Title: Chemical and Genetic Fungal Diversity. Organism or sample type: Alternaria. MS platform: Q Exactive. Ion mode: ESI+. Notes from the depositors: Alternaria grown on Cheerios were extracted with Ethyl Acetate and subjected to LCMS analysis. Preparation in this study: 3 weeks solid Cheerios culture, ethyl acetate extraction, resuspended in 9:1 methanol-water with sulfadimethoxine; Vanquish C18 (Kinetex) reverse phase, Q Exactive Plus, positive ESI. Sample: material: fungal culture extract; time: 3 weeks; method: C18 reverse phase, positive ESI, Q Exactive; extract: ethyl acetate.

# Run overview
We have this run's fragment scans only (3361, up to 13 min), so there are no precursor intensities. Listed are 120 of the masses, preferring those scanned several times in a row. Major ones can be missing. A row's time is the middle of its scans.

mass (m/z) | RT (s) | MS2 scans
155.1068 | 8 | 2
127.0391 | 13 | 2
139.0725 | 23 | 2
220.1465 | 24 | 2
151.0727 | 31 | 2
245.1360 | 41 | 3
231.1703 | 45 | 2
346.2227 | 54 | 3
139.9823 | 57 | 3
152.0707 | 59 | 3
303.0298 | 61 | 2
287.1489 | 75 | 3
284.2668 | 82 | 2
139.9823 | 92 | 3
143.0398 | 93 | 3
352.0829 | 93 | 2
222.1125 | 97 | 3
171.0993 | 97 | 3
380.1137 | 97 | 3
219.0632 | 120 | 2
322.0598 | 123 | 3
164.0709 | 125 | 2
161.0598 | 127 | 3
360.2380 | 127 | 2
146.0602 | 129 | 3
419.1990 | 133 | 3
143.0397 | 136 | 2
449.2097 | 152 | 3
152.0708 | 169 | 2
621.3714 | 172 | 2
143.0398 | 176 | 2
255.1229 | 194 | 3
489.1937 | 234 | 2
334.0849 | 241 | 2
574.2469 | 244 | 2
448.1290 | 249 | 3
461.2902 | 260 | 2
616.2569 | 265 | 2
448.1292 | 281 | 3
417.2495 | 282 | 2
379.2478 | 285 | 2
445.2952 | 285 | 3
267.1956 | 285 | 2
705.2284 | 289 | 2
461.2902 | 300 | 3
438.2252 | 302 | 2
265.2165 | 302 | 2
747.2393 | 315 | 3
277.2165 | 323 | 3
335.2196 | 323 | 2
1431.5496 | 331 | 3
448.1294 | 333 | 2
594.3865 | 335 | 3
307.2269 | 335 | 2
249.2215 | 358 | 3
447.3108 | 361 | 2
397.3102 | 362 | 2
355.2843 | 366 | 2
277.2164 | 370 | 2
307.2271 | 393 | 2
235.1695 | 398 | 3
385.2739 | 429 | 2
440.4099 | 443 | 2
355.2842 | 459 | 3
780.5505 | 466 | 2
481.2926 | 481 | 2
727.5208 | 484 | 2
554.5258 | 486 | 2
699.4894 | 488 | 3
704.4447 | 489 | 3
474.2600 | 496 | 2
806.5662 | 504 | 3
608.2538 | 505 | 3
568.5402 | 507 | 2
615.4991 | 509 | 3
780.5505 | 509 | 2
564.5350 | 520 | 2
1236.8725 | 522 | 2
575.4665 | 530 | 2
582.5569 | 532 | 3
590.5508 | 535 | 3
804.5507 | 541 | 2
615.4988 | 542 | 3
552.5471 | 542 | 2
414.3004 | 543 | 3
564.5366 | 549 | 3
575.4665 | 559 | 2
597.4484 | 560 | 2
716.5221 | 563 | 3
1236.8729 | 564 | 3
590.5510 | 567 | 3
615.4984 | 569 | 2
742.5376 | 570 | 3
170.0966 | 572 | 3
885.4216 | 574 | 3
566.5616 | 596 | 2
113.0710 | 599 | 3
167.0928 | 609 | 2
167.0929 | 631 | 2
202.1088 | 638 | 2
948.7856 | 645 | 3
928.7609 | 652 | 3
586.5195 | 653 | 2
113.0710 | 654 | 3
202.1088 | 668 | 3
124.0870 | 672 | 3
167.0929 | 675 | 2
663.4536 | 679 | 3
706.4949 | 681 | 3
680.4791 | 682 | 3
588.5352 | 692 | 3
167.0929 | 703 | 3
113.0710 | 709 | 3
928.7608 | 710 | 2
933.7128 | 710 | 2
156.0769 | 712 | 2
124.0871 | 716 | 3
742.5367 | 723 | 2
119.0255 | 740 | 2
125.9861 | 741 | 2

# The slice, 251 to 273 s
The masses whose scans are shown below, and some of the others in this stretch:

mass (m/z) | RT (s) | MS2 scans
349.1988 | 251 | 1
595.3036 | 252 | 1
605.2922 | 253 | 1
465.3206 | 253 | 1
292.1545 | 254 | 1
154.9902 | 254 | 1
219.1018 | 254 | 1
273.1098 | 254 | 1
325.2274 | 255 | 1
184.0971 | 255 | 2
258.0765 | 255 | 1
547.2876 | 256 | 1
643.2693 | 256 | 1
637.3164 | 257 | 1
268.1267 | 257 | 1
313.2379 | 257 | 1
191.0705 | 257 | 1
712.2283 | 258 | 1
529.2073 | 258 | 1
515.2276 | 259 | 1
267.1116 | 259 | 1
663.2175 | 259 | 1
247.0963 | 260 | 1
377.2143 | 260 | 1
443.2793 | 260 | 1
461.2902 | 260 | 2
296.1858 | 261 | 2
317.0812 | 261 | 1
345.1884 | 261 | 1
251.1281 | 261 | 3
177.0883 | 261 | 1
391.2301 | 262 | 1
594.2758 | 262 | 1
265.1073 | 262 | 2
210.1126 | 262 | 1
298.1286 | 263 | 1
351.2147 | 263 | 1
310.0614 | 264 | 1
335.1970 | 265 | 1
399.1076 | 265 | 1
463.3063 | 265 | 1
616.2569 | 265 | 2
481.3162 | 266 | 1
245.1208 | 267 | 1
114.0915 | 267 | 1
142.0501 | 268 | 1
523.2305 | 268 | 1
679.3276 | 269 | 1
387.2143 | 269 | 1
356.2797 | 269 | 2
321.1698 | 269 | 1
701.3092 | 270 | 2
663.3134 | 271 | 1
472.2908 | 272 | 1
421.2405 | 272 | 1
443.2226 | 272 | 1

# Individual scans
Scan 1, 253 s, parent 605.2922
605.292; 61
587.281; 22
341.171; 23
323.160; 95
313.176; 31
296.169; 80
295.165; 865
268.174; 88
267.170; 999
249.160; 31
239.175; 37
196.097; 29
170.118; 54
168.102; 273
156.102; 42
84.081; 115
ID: Fragments with one fitting formula: 170.118 C9H16NO2+, 84.081 C5H10N+.

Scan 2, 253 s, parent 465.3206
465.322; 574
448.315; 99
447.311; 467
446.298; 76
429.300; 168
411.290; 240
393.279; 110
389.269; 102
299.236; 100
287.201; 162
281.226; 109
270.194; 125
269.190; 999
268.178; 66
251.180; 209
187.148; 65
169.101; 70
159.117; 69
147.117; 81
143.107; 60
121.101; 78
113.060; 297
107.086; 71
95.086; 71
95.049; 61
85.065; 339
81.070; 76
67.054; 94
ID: Ion C27H45O6+, likely [M+H]+ of C27H44O6; structure open. (p = 0.82).
Peaks: 67.054 C5H7+; 81.070 C6H9+; 85.065 C5H9O+; 95.049 C6H7O+; 95.086 C7H11+; 107.086 C8H11+; 113.060 C6H9O2+; 143.107 C8H15O2+; 147.117 C11H15+; 159.117 C12H15+; 169.101 C13H13+; 187.148 C14H19+; 251.180 C19H23+; 287.201 C19H27O2+; 299.236 C21H31O+; 389.269 C24H37O4+; 393.279 C27H37O2+; 411.290 C27H39O3+; 429.300 C27H41O4+; 447.311 C27H43O5+; 465.322 C27H45O6+ precursor

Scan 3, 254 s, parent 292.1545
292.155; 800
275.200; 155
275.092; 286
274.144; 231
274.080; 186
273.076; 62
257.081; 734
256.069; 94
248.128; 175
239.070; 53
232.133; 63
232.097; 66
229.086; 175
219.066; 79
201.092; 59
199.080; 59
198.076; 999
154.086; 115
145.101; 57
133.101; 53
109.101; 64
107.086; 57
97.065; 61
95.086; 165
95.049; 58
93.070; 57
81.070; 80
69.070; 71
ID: Ion C16H22NO4+, likely [M+H]+ of C16H21NO4; structure open. (p = 0.76).
Peaks: 69.070 C5H9+; 81.070 C6H9+; 93.070 C7H9+; 95.049 C6H7O+; 95.086 C7H11+; 97.065 C6H9O+; 107.086 C8H11+; 109.101 C8H13+; 133.101 C10H13+; 145.101 C11H13+; 154.086 C8H12NO2+; 198.076 C9H12NO4+; 201.092 C13H13O2+; 219.066 C12H11O4+; 229.086 C14H13O3+; 232.097 C13H14NO3+; 232.133 C14H18NO2+; 248.128 C14H18NO3+; 274.144 C16H20NO3+; 292.155 C16H22NO4+ precursor

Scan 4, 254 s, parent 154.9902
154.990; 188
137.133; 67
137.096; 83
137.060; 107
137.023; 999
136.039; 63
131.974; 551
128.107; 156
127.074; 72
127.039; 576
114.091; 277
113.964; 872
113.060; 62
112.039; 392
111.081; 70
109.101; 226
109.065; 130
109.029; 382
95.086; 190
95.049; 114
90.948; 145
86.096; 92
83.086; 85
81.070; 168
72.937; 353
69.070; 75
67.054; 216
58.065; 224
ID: Reads as iron adduct ion (FeC4H7N2O+). (p = 0.93)

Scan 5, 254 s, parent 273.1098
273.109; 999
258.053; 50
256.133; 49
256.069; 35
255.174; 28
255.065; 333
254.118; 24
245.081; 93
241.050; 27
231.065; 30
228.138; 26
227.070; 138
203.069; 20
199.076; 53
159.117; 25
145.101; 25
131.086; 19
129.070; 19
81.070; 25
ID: Ion formula probably C14H18NaO4+. A better scan would help confirm this.

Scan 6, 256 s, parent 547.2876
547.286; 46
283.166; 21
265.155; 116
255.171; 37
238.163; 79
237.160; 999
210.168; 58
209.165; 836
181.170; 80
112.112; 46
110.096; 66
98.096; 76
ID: Ion formula probably C28H44NaO9+. This ion alone may not settle the call.

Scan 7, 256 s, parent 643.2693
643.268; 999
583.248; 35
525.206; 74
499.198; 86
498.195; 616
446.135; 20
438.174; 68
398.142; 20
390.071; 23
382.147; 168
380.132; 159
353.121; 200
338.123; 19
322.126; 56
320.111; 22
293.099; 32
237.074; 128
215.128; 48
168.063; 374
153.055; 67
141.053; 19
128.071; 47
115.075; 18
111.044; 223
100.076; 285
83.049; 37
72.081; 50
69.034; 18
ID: Fragments with one fitting formula: 153.055 C8H9O3+, 128.071 C6H10NO2+, 111.044 C6H7O2+, 100.076 C5H10NO+, 83.049 C5H7O+, 72.081 C4H10N+.

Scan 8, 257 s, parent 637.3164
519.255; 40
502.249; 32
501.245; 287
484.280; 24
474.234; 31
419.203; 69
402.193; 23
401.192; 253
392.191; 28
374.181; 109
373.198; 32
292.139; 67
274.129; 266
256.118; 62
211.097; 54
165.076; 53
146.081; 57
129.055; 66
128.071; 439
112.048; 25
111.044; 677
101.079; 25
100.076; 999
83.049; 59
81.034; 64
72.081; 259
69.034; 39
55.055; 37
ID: Formula candidates: C28H49N2O14+, score 0.15. Fragments with one fitting formula: 165.076 C6H13O5+, 146.081 C6H12NO3+, 129.055 C6H9O3+, 128.071 C6H10NO2+, 111.044 C6H7O2+, 100.076 C5H10NO+, 83.049 C5H7O+, 81.034 C5H5O+, 72.081 C4H10N+.

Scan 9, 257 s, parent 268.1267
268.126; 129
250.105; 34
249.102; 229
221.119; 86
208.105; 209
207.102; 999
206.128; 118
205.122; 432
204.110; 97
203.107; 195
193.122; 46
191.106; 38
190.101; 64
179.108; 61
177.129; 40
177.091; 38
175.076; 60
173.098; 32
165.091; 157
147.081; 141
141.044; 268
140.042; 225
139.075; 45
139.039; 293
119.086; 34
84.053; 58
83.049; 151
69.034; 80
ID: Fragments with one fitting formula: 83.049 C5H7O+, 69.034 C4H5O+.

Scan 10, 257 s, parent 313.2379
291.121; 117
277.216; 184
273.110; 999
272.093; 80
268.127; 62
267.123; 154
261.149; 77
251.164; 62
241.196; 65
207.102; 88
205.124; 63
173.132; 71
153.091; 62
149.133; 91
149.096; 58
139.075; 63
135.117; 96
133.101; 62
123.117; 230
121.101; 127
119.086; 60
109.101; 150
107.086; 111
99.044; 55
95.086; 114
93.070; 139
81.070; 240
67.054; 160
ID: Ion formula probably C18H33O4+. (p = 0.86).
Peaks: 67.054 C5H7+; 81.070 C6H9+; 93.070 C7H9+; 95.086 C7H11+; 99.044 C5H7O2+; 107.086 C8H11+; 109.101 C8H13+; 119.086 C9H11+; 123.117 C9H15+; 133.101 C10H13+; 135.117 C10H15+; 139.075 C8H11O2+; 149.096 C10H13O+; 149.133 C11H17+; 153.091 C9H13O2+; 241.196 C18H25+; 251.164 C15H23O3+; 277.216 C18H29O2+

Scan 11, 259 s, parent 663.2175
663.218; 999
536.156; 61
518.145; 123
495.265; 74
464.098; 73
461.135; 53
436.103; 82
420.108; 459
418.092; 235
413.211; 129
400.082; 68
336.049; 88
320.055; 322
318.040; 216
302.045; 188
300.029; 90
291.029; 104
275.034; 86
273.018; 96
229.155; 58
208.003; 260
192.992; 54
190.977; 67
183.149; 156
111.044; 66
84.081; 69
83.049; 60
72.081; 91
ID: Fragments with one fitting formula: 111.044 C6H7O2+, 84.081 C5H10N+, 83.049 C5H7O+, 72.081 C4H10N+. Commonly read as 84.081 (lysine or pipecolate immonium), though other structures fit.

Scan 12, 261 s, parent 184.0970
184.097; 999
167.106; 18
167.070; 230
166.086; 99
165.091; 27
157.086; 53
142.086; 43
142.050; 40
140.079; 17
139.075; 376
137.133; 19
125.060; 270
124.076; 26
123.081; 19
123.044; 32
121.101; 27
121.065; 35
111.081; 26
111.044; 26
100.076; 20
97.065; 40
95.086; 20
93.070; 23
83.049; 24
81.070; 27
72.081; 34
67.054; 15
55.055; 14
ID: Ion C9H14NO3+, likely [M+H]+ of C9H13NO3; structure open. (p = 0.91).
Structure candidates for C9H13NO3 [M+H]+, most likely first: 3-Aipta, CC(=O)C1=C(O)C(C(C)C)NC1=O (0.15); none of these (0.85)
Peaks: 67.054 C5H7+; 72.081 C4H10N+; 81.070 C6H9+; 83.049 C5H7O+; 93.070 C7H9+; 95.086 C7H11+; 97.065 C6H9O+; 100.076 C5H10NO+; 111.044 C6H7O2+; 111.081 C7H11O+; 121.065 C8H9O+; 123.044 C7H7O2+; 123.081 C8H11O+; 124.076 C7H10NO+; 125.060 C7H9O2+; 139.075 C8H11O2+; 142.050 C6H8NO3+; 142.086 C7H12NO2+; 157.086 C8H13O3+; 166.086 C9H12NO2+; 167.070 C9H11O3+; 184.097 C9H14NO3+ precursor

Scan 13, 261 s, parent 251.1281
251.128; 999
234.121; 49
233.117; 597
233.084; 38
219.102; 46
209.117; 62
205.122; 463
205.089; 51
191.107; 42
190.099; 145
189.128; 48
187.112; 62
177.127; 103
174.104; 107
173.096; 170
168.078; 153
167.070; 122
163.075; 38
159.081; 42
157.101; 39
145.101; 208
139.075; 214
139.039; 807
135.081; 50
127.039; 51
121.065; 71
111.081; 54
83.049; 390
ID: Ion formula C14H19O4+; adduct and structure open. (p = 1.00).
Peaks: 83.049 C5H7O+; 111.081 C7H11O+; 121.065 C8H9O+; 127.039 C6H7O3+; 135.081 C9H11O+; 139.039 C7H7O3+; 139.075 C8H11O2+; 145.101 C11H13+; 157.101 C12H13+; 159.081 C11H11O+; 163.075 C10H11O2+; 167.070 C9H11O3+; 168.078 C9H12O3+•; 173.096 C12H13O+; 174.104 C12H14O+•; 177.127 C12H17O+; 187.112 C13H15O+; 189.128 C13H17O+; 190.099 C12H14O2+•; 191.107 C12H15O2+; 205.122 C13H17O2+; 209.117 C12H17O3+; 219.102 C13H15O3+; 233.117 C14H17O3+; 251.128 C14H19O4+ precursor

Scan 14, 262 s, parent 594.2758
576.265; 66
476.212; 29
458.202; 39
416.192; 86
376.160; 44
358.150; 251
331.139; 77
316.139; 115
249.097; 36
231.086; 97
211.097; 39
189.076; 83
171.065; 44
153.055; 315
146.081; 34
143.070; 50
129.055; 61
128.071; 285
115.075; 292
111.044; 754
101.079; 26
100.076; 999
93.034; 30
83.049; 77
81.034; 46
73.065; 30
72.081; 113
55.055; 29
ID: Ion formula C26H44NO14+; adduct and structure open. (p = 0.94). Class: Carboxylic acids and derivatives.
Peaks: 72.081 C4H10N+; 81.034 C5H5O+; 83.049 C5H7O+; 100.076 C5H10NO+; 111.044 C6H7O2+; 115.075 C6H11O2+; 128.071 C6H10NO2+; 129.055 C6H9O3+; 143.070 C7H11O3+; 153.055 C8H9O3+; 171.065 C8H11O4+; 189.076 C8H13O5+; 231.086 C10H15O6+; 316.139 C14H22NO7+; 331.139 C15H23O8+; 358.150 C16H24NO8+; 376.160 C16H26NO9+; 416.192 C19H30NO9+; 576.265 C26H42NO13+

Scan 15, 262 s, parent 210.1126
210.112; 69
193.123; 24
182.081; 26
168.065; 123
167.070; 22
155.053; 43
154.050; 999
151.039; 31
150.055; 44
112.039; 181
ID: Ion C11H16NO3+, likely [M+H]+ of C11H15NO3; structure open. (p = 0.87).
Peaks: 112.039 C5H6NO2+; 150.055 C8H8NO2+; 154.050 C7H8NO3+; 168.065 C8H10NO3+; 210.112 C11H16NO3+ precursor

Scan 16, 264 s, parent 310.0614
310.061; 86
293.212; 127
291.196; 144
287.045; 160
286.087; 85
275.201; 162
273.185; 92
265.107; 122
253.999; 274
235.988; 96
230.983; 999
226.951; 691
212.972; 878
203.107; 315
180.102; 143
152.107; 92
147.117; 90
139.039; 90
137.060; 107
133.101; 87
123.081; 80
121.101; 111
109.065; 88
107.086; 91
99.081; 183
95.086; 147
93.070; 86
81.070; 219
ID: Losses from the precursor: C4H8 to 253.999. Fragments with one fitting formula: 109.065 C7H9O+, 107.086 C8H11+, 99.081 C6H11O+, 95.086 C7H11+, 93.070 C7H9+, 81.070 C6H9+.

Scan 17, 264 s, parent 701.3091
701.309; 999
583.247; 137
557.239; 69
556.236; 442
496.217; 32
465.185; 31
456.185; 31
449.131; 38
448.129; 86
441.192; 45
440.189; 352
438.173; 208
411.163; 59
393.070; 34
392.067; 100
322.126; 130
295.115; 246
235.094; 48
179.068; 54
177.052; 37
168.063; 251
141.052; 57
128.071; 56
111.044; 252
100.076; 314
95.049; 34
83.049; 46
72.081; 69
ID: Fragments with one fitting formula: 128.071 C6H10NO2+, 111.044 C6H7O2+, 100.076 C5H10NO+, 95.049 C6H7O+, 83.049 C5H7O+, 72.081 C4H10N+.

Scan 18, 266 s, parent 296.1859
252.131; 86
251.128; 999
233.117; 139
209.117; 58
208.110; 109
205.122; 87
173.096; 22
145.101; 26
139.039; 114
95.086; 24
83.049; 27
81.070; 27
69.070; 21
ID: Ion formula C16H26NO4+; adduct and structure open. (p = 0.97).
Peaks: 139.039 C7H7O3+; 205.122 C13H17O2+; 208.110 C12H16O3+•; 209.117 C12H17O3+; 233.117 C14H17O3+; 251.128 C14H19O4+

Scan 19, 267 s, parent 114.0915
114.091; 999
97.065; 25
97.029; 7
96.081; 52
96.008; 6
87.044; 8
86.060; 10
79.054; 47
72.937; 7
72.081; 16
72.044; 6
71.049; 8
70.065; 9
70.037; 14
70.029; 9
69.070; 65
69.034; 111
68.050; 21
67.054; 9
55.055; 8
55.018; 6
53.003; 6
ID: Ion formula C6H12NO+; adduct and structure open. (p = 1.00).
Peaks: 53.003 C3HO+; 55.018 C3H3O+; 55.055 C4H7+; 67.054 C5H7+; 68.050 C4H6N+; 69.034 C4H5O+; 69.070 C5H9+; 70.029 C3H4NO+; 70.065 C4H8N+; 71.049 C4H7O+; 72.044 C3H6NO+; 72.081 C4H10N+; 79.054 C6H7+; 86.060 C4H8NO+; 96.081 C6H10N+; 97.065 C6H9O+; 114.091 C6H12NO+ precursor

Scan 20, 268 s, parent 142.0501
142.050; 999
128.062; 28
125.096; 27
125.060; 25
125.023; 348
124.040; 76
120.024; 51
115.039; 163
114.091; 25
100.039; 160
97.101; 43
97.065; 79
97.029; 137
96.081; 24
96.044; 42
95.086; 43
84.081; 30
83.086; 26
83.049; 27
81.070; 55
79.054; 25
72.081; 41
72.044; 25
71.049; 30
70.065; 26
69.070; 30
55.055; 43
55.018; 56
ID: Ion formula C6H8NO3+; adduct and structure open. (p = 0.99).
Peaks: 55.018 C3H3O+; 55.055 C4H7+; 70.065 C4H8N+; 71.049 C4H7O+; 72.044 C3H6NO+; 83.049 C5H7O+; 96.044 C5H6NO+; 97.029 C5H5O2+; 100.039 C4H6NO2+; 115.039 C5H7O3+; 124.040 C6H6NO2+; 125.023 C6H5O3+; 142.050 C6H8NO3+ precursor

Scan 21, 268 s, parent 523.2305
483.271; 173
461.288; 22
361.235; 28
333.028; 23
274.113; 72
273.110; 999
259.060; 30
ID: Ion formula C28H36NaO8+; adduct and structure open. (p = 0.91).
Peaks: 273.110 C14H18NaO4+

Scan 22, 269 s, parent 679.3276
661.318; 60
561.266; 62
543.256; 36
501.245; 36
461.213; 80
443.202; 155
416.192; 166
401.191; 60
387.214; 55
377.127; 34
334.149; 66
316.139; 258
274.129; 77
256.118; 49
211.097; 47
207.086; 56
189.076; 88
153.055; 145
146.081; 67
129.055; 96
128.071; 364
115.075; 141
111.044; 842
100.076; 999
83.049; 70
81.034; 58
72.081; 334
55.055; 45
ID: Formula candidates: C30H51N2O15+, score 0.29. Fragments with one fitting formula: 153.055 C8H9O3+, 146.081 C6H12NO3+, 129.055 C6H9O3+, 128.071 C6H10NO2+, 115.075 C6H11O2+, 111.044 C6H7O2+, 100.076 C5H10NO+, 83.049 C5H7O+, 81.034 C5H5O+, 72.081 C4H10N+.

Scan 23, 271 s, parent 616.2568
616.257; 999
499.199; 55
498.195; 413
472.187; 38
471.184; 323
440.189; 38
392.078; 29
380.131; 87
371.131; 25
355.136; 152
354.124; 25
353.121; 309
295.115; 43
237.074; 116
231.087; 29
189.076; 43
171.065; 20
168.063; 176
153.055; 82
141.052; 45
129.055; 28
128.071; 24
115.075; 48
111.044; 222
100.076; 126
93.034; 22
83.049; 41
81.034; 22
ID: Fragments with one fitting formula: 153.055 C8H9O3+, 129.055 C6H9O3+, 128.071 C6H10NO2+, 115.075 C6H11O2+, 111.044 C6H7O2+, 100.076 C5H10NO+, 93.034 C6H5O+, 83.049 C5H7O+, 81.034 C5H5O+.

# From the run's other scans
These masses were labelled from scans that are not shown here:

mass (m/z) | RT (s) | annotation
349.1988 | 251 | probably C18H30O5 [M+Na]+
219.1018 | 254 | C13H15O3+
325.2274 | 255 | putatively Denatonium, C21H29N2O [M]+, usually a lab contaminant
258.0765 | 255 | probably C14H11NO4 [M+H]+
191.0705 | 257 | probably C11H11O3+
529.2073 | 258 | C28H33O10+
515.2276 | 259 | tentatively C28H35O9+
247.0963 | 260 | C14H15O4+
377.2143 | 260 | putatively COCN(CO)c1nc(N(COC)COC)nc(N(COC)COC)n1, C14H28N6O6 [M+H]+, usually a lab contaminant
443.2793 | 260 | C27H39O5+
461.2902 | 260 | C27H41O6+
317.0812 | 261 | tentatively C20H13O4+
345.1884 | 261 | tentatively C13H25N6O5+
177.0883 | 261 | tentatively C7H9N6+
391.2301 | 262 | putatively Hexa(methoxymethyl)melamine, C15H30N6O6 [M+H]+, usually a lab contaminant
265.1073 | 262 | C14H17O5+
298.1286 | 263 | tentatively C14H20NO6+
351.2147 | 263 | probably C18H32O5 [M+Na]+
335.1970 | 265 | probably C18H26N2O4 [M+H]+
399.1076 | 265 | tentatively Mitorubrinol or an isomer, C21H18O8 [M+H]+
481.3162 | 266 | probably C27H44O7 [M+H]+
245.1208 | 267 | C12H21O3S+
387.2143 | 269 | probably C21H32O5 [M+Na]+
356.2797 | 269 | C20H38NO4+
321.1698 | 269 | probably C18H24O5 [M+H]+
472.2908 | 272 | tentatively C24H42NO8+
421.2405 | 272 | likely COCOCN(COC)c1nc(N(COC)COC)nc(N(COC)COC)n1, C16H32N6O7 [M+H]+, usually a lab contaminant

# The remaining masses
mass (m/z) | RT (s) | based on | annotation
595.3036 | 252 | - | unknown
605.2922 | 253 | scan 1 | unknown
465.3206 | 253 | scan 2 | probably C27H44O6 [M+H]+
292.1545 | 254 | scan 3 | probably C16H21NO4 [M+H]+
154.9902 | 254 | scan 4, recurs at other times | probably an iron adduct ion (perhaps background, or a peak's tail)
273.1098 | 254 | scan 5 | tentatively C14H18NaO4+
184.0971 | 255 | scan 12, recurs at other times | probably C9H13NO3 [M+H]+ (perhaps background, or a peak's tail)
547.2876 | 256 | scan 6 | tentatively C28H44NaO9+
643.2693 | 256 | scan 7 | unknown
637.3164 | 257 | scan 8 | unknown
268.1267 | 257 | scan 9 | unknown
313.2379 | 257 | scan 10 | tentatively C18H33O4+
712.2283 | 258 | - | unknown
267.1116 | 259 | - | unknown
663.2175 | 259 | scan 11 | unknown
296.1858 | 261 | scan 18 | C16H26NO4+
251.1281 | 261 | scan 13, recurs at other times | C14H19O4+ (perhaps background, or a peak's tail)
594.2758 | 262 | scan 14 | C26H44NO14+
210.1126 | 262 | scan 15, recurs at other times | probably C11H15NO3 [M+H]+ (perhaps background, or a peak's tail)
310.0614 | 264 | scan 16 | unknown
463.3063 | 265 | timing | probably [M+H-H2O]+ of the molecule that gives 481.3162 (C27H44O7)
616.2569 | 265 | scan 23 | unknown
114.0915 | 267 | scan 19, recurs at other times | C6H12NO+ (perhaps background, or a peak's tail)
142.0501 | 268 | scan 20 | C6H8NO3+
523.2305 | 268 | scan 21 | C28H36NaO8+
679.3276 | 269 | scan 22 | unknown
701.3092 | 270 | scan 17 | unknown
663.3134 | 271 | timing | probably [2M+Na]+ of the molecule that gives 321.1698 (C18H24O5)
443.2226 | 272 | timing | probably [M+Na]+ of the molecule that gives 421.2405 (likely COCOCN(COC)c1nc(N(COC)COC)nc(N(COC)COC)n1), usually a lab contaminant

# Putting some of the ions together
- At 266 s, 2 masses probably come from one molecule, C27H44O7: 481.3162 [M+H]+ and 463.3063 [M+H-H2O]+.
- At 269 s, 2 masses probably come from one molecule, C18H24O5: 321.1698 [M+H]+ and 663.3134 [2M+Na]+.
- At 272 s, 2 masses probably come from one molecule, likely COCOCN(COC)c1nc(N(COC)COC)nc(N(COC)COC)n1 (C16H32N6O7), usually a lab contaminant: 421.2405 [M+H]+ and 443.2226 [M+Na]+.